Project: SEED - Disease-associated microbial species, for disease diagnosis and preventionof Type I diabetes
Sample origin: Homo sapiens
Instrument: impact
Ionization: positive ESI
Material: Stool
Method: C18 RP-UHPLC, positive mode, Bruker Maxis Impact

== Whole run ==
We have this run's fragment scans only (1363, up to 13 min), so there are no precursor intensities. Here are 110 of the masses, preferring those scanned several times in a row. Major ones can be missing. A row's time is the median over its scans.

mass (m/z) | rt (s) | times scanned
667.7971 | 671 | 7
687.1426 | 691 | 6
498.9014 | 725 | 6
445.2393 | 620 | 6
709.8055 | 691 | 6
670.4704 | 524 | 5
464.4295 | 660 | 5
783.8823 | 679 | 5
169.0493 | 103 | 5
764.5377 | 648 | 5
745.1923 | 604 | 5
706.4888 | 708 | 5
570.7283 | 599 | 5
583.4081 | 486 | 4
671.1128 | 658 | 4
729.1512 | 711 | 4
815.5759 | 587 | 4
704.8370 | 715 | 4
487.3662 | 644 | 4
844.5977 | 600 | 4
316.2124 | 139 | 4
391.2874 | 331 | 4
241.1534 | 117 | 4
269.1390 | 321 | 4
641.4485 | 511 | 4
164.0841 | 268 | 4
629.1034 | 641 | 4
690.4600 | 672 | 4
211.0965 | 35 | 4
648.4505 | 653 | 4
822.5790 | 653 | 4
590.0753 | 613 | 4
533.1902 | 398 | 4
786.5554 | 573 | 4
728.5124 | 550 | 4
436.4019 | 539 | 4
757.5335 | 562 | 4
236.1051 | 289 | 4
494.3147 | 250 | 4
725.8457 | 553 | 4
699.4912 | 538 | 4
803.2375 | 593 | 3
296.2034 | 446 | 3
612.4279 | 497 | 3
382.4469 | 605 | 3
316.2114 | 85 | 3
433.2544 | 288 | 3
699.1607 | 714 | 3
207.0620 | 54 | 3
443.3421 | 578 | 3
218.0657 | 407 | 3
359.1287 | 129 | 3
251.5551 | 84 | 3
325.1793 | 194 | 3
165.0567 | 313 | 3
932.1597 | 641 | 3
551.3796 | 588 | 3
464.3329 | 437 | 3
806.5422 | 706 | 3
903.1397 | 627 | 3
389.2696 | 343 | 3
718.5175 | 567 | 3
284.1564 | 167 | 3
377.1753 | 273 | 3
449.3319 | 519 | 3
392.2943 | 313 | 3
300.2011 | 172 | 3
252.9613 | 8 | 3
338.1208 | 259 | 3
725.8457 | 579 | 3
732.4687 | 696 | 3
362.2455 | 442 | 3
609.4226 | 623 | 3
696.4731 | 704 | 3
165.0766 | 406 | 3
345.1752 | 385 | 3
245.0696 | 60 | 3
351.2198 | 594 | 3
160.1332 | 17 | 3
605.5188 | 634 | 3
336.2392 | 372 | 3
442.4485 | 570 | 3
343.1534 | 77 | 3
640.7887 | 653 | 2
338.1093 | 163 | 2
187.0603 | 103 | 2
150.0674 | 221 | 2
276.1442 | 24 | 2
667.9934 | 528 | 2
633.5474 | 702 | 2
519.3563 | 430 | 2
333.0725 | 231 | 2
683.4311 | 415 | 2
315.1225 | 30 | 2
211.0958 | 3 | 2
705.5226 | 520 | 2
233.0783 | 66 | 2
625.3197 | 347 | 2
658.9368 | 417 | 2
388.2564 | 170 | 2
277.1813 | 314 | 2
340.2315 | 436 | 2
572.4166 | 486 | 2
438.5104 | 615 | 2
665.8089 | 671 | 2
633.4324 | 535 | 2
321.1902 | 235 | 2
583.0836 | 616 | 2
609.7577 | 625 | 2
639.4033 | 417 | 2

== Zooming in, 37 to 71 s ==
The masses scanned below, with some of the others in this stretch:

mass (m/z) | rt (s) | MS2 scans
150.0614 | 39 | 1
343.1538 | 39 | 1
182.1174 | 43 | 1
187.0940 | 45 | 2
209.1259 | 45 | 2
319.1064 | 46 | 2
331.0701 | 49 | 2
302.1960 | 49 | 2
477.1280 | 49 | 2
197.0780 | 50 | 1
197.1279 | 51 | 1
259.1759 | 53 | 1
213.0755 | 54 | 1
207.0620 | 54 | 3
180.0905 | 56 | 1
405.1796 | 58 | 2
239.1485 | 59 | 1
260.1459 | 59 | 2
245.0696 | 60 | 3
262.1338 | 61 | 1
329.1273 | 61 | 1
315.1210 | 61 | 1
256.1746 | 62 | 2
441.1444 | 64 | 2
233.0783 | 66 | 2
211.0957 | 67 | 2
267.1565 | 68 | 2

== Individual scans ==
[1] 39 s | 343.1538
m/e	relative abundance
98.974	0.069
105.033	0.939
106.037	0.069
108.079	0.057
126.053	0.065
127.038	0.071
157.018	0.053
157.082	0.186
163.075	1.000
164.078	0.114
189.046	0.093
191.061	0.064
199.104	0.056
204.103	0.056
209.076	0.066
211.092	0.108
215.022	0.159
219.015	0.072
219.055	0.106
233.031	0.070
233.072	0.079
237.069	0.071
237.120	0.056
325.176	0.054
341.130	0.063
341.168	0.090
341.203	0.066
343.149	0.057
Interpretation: [M+H]+ of C20H22O5; a weak lead is Di(propylene glycol) dibenzoate, CC(COCC(C)OC(=O)c1ccccc1)OC(=O)c1ccccc1 or something close to it. Confidence 0.62.
Possible structures for C20H22O5 [M+H]+ (probability):
  Di(propylene glycol) dibenzoate, CC(COCC(C)OC(=O)c1ccccc1)OC(=O)c1ccccc1, p=0.42
  2-(2-benzoyloxypropoxy)propyl benzoate, CC(COC(=O)c1ccccc1)OCC(C)OC(=O)c1ccccc1, p=0.27
  3-(3-benzoyloxypropoxy)propyl benzoate, O=C(OCCCOCCCOC(=O)c1ccccc1)c1ccccc1, p=0.10
  3-(2-benzoyloxypropoxy)propyl benzoate, CC(COCCCOC(=O)c1ccccc1)OC(=O)c1ccccc1, p=0.04
  other, p=0.17
Annotated peaks:
  163.075 C10H11O2+ (C10H12O3 lost)
  127.038 C6H7O3+
  105.033 C7H5O+

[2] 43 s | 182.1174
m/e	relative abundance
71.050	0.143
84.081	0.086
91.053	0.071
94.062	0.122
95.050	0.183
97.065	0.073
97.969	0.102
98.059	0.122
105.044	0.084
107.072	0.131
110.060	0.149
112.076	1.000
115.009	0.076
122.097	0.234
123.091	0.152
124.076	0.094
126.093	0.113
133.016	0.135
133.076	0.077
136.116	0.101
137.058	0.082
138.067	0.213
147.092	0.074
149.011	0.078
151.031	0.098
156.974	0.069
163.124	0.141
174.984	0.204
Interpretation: Ion C10H16NO2+, likely [M+H]+ of C10H15NO2; structure open. Confidence 0.83.
Annotated peaks:
  137.058 C8H9O2+ (C2H7N lost)
  126.093 C7H12NO+ (C3H4O lost)
  124.076 C7H10NO+ (C3H6O lost)
  122.097 C8H12N+ (C2H4O2 lost)
  112.076 C6H10NO+ (C4H6O lost)
  110.060 C6H8NO+ (C4H8O lost)
  98.059 C5H8NO+ (C5H8O lost)
  97.065 C6H9O+ (C4H7NO lost)
  95.050 C6H7O+ (C4H9NO lost)
  91.053 C7H7+ (C3H9NO2 lost)
  84.081 C5H10N+ (C5H6O2 lost)
  71.050 C4H7O+ (C6H9NO lost)

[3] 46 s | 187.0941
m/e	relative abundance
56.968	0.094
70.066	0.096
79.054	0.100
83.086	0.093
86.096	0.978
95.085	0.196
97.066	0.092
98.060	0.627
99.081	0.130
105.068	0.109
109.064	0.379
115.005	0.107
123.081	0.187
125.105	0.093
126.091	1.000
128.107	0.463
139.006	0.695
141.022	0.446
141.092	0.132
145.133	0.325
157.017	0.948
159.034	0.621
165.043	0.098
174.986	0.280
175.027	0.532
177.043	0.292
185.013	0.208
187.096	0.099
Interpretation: Not annotated.

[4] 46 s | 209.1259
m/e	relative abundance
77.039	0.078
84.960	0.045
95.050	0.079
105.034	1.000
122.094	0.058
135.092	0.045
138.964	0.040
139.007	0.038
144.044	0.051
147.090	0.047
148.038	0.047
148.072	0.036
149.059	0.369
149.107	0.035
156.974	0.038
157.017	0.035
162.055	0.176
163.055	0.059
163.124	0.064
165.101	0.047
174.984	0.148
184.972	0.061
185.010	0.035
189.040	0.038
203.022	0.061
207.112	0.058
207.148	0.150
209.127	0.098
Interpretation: Tentative composition C11H17N2O2+. Confidence 0.88.
Annotated peaks:
  209.127 precursor
  165.101 C9H13N2O+ (C2H4O lost)
  163.124 C10H15N2+ (CH2O2 lost)
  149.059 C9H9O2+ (C2H8N2 lost)
  147.090 C9H11N2+ (C2H6O2 lost)
  135.092 C8H11N2+ (C3H6O2 lost)
  122.094 C8H12N+ (C3H5NO2 lost)
  105.034 C7H5O+ (C4H12N2O lost)
  95.050 C6H7O+ (C5H10N2O lost)
  77.039 C6H5+ (C5H12N2O2 lost)

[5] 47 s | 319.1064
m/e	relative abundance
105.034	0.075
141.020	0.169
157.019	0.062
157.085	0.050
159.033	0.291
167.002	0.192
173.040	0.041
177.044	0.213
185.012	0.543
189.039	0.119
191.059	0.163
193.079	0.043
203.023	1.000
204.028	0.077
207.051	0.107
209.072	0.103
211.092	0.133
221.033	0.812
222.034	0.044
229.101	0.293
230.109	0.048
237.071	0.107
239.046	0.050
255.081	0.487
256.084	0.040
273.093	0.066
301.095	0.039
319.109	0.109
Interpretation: Formula candidates: C11H19N4O5S+ 0.22.

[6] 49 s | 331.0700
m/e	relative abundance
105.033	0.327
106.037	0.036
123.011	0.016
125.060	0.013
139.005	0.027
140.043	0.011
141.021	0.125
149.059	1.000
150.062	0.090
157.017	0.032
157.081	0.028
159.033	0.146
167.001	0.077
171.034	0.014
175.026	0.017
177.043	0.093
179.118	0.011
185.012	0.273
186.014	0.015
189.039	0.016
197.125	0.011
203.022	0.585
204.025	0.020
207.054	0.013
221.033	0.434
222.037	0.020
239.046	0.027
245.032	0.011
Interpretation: Mass differences fit C6H10O4 to 185.012. Formula candidates: C12H16N2O7P+ 0.35.

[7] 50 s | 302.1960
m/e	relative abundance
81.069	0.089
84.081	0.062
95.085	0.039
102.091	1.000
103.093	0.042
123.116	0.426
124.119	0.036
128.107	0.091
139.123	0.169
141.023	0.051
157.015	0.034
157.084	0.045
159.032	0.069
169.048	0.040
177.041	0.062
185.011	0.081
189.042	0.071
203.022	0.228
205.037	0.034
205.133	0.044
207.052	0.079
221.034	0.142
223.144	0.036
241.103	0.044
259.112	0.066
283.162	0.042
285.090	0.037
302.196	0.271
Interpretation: Ion C15H28NO5+, likely [M+H]+ of C15H27NO5; structure open. A better scan would help confirm this. Confidence 0.72.
Annotated peaks:
  302.196 precursor
  157.084 C8H13O3+ (C7H15NO2 lost)
  128.107 C7H14NO+ (C8H14O4 lost)
  123.116 C9H15+ (C6H13NO5 lost)
  102.091 C5H12NO+
  84.081 C5H10N+
  81.069 C6H9+

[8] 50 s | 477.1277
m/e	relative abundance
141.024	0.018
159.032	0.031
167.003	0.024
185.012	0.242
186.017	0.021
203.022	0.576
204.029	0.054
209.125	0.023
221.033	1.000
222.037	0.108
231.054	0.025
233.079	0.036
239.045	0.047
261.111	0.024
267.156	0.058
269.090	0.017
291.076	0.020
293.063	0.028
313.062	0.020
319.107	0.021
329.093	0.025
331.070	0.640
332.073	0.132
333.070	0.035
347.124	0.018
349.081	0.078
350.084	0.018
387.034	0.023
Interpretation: Likely metal adduct ion. Confidence 0.73.

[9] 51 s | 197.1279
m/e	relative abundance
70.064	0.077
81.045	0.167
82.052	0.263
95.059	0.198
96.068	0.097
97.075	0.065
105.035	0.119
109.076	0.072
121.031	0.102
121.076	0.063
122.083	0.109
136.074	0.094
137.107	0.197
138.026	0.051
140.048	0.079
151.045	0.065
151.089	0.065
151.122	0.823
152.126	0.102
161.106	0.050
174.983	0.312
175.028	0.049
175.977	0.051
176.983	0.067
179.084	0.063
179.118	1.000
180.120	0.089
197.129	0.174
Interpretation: Ion C10H17N2O2+, likely [M+H]+ of C10H16N2O2; structure open. Confidence 0.94.
Possible structures for C10H16N2O2 [M+H]+ (probability):
  7-(1H-imidazol-2-yl)heptanoic acid, O=C(O)CCCCCCc1ncc[nH]1, p=0.15
  7-(1H-imidazol-5-yl)heptanoic acid, O=C(O)CCCCCCc1cnc[nH]1, p=0.08
  other, p=0.77
Annotated peaks:
  197.129 precursor
  179.118 C10H15N2O+ (H2O lost)
  161.106 C10H13N2+ (2 H2O lost)
  151.122 C9H15N2+ (CH2O2 lost)
  137.107 C8H13N2+ (C2H4O2 lost)
  136.074 C8H10NO+ (C2H7NO lost)
  121.076 C7H9N2+ (C3H8O2 lost)
  109.076 C6H9N2+ (C4H8O2 lost)
  97.075 C5H9N2+ (C5H8O2 lost)
  95.059 C5H7N2+ (C5H10O2 lost)
  81.045 C4H5N2+ (C6H12O2 lost)
  70.064 C4H8N+ (C6H9NO2 lost)

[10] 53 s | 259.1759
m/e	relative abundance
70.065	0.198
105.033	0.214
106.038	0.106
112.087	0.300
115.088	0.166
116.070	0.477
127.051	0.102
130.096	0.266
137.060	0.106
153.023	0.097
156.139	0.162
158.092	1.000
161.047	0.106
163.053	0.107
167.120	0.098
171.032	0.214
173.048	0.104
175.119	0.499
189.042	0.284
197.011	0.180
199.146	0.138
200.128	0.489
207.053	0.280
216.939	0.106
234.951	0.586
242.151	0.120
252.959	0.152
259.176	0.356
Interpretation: Ion C11H23N4O3+, likely [M+H]+ of C11H22N4O3; structure open. Confidence 0.93. Class: Carboxylic acids and derivatives.
Annotated peaks:
  259.176 precursor
  242.151 C11H20N3O3+ (NH3 lost)
  200.128 C10H18NO3+ (CH5N3 lost)
  199.146 C10H19N2O2+ (CH4N2O lost)
  175.119 C6H15N4O2+ (C5H8O lost)
  167.120 C9H15N2O+ (C2H8N2O2 lost)
  158.092 C6H12N3O2+ (C5H11NO lost)
  156.139 C9H18NO+ (C2H5N3O2 lost)
  137.060 C8H9O2+
  130.096 C5H12N3O+ (C6H11NO2 lost)
  127.051 C5H7N2O2+ (C6H16N2O lost)
  116.070 C5H10NO2+ (C6H13N3O lost)
  115.088 C5H11N2O+ (C6H12N2O2 lost)
  112.087 C5H10N3+ (C6H13NO3 lost)
  105.033 C7H5O+
  70.065 C4H8N+ (C7H15N3O3 lost)

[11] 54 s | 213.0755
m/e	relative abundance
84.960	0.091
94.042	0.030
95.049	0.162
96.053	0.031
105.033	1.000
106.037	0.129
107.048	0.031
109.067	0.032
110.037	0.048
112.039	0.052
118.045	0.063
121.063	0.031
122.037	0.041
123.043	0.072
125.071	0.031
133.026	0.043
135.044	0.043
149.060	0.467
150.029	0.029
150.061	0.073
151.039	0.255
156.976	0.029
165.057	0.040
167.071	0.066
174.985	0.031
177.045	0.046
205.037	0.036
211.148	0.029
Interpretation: Ion C10H13O5+, likely [M+H]+ of C10H12O5; structure open. Confidence 0.89.
Annotated peaks:
  167.071 C9H11O3+ (CH2O2 lost)
  151.039 C8H7O3+ (C2H6O2 lost)
  149.060 C9H9O2+ (CH2O2 + H2O lost)
  135.044 C8H7O2+ (C2H6O3 lost)
  133.026 C8H5O2+
  123.043 C7H7O2+ (C3H6O3 lost)
  105.033 C7H5O+ (C3H8O4 lost)
  95.049 C6H7O+ (C4H6O4 lost)

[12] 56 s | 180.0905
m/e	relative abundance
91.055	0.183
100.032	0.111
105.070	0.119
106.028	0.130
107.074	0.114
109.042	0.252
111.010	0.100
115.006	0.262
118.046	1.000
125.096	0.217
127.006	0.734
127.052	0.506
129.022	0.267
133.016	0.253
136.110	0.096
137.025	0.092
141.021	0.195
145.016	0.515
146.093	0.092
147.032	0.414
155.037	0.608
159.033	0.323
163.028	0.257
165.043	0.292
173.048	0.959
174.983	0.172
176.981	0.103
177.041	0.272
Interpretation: Reads as calcium adduct ion (CaC5H18NO3+). Confidence 0.52.

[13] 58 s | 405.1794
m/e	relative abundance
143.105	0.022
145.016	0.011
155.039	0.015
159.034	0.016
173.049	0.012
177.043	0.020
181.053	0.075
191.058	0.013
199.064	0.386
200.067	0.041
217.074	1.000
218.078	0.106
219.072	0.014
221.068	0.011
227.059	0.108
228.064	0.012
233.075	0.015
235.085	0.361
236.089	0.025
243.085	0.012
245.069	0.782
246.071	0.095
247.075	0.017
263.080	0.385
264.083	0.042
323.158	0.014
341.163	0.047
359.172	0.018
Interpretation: Formula candidates: C19H25N4O6+ 0.11.

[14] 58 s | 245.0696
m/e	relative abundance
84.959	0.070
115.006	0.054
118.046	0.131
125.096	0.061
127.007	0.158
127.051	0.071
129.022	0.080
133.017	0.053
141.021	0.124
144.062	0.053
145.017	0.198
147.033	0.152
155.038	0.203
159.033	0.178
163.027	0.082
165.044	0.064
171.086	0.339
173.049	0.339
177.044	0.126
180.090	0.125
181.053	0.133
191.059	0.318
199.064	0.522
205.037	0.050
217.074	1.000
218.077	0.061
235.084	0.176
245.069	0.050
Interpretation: Likely metal adduct ion. A better scan would help confirm this. Confidence 0.83.

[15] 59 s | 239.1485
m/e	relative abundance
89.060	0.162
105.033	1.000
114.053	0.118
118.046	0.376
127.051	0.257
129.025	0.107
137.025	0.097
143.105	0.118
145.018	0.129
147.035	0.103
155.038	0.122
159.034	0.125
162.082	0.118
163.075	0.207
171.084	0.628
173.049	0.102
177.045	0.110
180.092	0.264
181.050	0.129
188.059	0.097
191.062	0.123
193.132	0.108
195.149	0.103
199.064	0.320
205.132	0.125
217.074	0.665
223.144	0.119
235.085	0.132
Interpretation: Mass differences fit C5H8 to 171.084. Fragments with one fitting formula: 89.060 C4H9O2+.

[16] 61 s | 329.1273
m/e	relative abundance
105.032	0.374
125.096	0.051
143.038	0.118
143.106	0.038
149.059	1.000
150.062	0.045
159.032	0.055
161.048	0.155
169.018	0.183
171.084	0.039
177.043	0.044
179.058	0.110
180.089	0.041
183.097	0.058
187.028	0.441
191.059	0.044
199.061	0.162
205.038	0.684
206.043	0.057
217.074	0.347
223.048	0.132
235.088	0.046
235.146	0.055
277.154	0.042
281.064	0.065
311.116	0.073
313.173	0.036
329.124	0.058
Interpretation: Formula candidates: C13H21N4O4S+ 0.13; C15H22ClN2O4+ 0.11.

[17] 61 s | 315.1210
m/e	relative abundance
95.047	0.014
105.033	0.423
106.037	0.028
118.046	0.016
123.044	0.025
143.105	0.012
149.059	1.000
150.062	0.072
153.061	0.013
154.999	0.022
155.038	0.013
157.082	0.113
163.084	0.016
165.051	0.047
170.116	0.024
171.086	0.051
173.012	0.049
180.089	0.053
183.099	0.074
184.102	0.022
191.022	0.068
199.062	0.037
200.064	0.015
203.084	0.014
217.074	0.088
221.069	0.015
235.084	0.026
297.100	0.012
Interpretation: [M+H]+ of C18H18O5; best candidate, uncertain: Diethylene glycol dibenzoate, O=C(OCCOCCOC(=O)c1ccccc1)c1ccccc1. A better scan would help confirm this. Confidence 0.67.
Possible structures for C18H18O5 [M+H]+ (probability):
  Diethylene glycol dibenzoate, O=C(OCCOCCOC(=O)c1ccccc1)c1ccccc1, p=0.67
  other, p=0.33
Annotated peaks:
  183.099 C10H15O3+ (C8H4O2 lost)
  149.059 C9H9O2+ (C9H10O3 lost)
  105.033 C7H5O+

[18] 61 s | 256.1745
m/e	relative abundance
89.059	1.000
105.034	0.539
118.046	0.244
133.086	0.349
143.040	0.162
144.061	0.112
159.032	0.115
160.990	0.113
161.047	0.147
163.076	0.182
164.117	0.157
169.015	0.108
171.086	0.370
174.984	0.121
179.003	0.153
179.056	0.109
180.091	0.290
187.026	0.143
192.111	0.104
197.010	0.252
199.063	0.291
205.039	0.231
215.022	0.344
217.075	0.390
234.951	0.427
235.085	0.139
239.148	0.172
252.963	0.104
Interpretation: Tentative composition C10H26NO6+. A better scan would help confirm this. Some main peaks are unassigned, so the spectrum may be mixed.

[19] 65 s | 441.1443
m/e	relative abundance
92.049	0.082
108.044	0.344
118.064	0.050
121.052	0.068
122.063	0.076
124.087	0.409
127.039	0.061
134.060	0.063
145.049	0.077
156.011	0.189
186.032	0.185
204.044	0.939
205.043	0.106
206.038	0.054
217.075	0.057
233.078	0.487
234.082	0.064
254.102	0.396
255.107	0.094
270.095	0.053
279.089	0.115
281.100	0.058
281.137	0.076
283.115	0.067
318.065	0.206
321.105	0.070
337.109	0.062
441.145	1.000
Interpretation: Likely Cc1cc(C)nc(NS(=O)(=O)c2ccc(NC3OC(CO)C(O)C(O)C3O)cc2)n1 (C18H24N4O7S, [M+H]+). Confidence 0.70. Class: Benzene and substituted derivatives.
Possible structures for C18H24N4O7S [M+H]+ (probability):
  Cc1cc(C)nc(NS(=O)(=O)c2ccc(NC3OC(CO)C(O)C(O)C3O)cc2)n1, p=0.70
  other, p=0.30
Annotated peaks:
  441.145 precursor
  318.065 C12H16NO7S+ (C6H9N3 lost)
  283.115 C14H19O6+ (C4H6N4OS lost)
  205.043 C10H9N2OS+
  156.011 C6H6NO2S+
  134.060 C8H8NO+
  127.039 C6H7O3+
  124.087 C6H10N3+
  122.063 C4H12NOS+
  118.064 C8H8N+
  108.044 C6H6NO+
  92.049 C6H6N+

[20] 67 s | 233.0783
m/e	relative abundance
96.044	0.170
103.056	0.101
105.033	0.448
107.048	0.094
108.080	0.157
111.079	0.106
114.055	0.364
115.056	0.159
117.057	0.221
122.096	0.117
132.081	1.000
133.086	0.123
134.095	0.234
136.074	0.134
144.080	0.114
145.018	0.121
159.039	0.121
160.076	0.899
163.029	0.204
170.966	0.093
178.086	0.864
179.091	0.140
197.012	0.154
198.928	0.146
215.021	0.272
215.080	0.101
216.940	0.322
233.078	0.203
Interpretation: Tentative composition C11H14NaO4+. Another ion of the same compound would help confirm this. Some main peaks are unassigned, so the spectrum may be mixed.

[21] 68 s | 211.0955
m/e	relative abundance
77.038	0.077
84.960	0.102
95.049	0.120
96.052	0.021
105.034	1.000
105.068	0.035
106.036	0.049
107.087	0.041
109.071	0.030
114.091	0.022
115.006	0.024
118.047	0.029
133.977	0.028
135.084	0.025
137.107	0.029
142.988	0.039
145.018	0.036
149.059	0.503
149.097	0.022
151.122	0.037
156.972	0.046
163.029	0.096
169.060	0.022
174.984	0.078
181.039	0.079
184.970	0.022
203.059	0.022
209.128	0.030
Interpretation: [M+H]+ of C11H14O4; best candidate, uncertain: 2-(2-Hydroxyethoxy)ethyl benzoate, O=C(OCCOCCO)c1ccccc1. Confidence 0.68. Class: Benzene and substituted derivatives. A better scan would help confirm this.
Possible structures for C11H14O4 [M+H]+ (probability):
  2-(2-Hydroxyethoxy)ethyl benzoate, O=C(OCCOCCO)c1ccccc1, p=0.68
  other, p=0.32
Annotated peaks:
  149.059 C9H9O2+ (C2H6O2 lost)
  107.087 C8H11+ (C3H4O4 lost)
  105.034 C7H5O+ (C4H10O3 lost)
  95.049 C6H7O+ (C5H8O3 lost)
  77.038 C6H5+ (C5H10O4 lost)

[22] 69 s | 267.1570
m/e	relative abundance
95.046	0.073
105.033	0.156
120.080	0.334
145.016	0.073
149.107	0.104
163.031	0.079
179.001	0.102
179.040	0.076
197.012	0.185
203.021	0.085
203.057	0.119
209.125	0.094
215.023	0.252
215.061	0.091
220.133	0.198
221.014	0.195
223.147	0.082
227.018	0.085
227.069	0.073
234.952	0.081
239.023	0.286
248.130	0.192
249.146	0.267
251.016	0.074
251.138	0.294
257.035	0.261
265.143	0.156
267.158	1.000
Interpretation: Mass differences fit H2O to 249.146.

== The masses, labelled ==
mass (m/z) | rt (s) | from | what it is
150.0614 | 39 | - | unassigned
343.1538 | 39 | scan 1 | tentatively Di(propylene glycol) dibenzoate or an isomer, C20H22O5 [M+H]+, usually a lab contaminant
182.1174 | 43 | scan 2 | probably C10H15NO2 [M+H]+
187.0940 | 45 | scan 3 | unassigned
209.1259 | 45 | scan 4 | tentatively C11H17N2O2+
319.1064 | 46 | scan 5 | unassigned
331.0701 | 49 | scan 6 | unassigned
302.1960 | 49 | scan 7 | probably C15H27NO5 [M+H]+
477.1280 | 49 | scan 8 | probably a metal adduct ion
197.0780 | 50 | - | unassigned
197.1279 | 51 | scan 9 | probably C10H16N2O2 [M+H]+
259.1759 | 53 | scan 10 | probably C11H22N4O3 [M+H]+
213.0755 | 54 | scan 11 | probably C10H12O5 [M+H]+
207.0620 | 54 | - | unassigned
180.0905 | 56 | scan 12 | probably a calcium adduct ion
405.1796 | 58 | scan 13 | unassigned
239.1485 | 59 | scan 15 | unassigned
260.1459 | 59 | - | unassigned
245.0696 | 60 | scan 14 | probably a metal adduct ion
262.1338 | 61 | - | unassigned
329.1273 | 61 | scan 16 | unassigned
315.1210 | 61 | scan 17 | tentatively Diethylene glycol dibenzoate, C18H18O5 [M+H]+, usually a lab contaminant
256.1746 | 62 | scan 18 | tentatively C10H26NO6+ (the spectrum may be mixed)
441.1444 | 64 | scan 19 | likely Cc1cc(C)nc(NS(=O)(=O)c2ccc(NC3OC(CO)C(O)C(O)C3O)cc2)n1, C18H24N4O7S [M+H]+
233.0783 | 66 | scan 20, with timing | probably [M+Na]+ of the molecule that gives 211.0957 (tentatively 2-(2-Hydroxyethoxy)ethyl benzoate), usually a lab contaminant
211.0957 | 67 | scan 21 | tentatively 2-(2-Hydroxyethoxy)ethyl benzoate, C11H14O4 [M+H]+, usually a lab contaminant
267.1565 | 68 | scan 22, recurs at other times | unassigned (perhaps background, or a peak's tail)

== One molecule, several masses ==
- At 67 s, 2 masses probably come from one molecule, tentatively 2-(2-Hydroxyethoxy)ethyl benzoate (C11H14O4), usually a lab contaminant: 211.0957 [M+H]+ and 233.0783 [M+Na]+.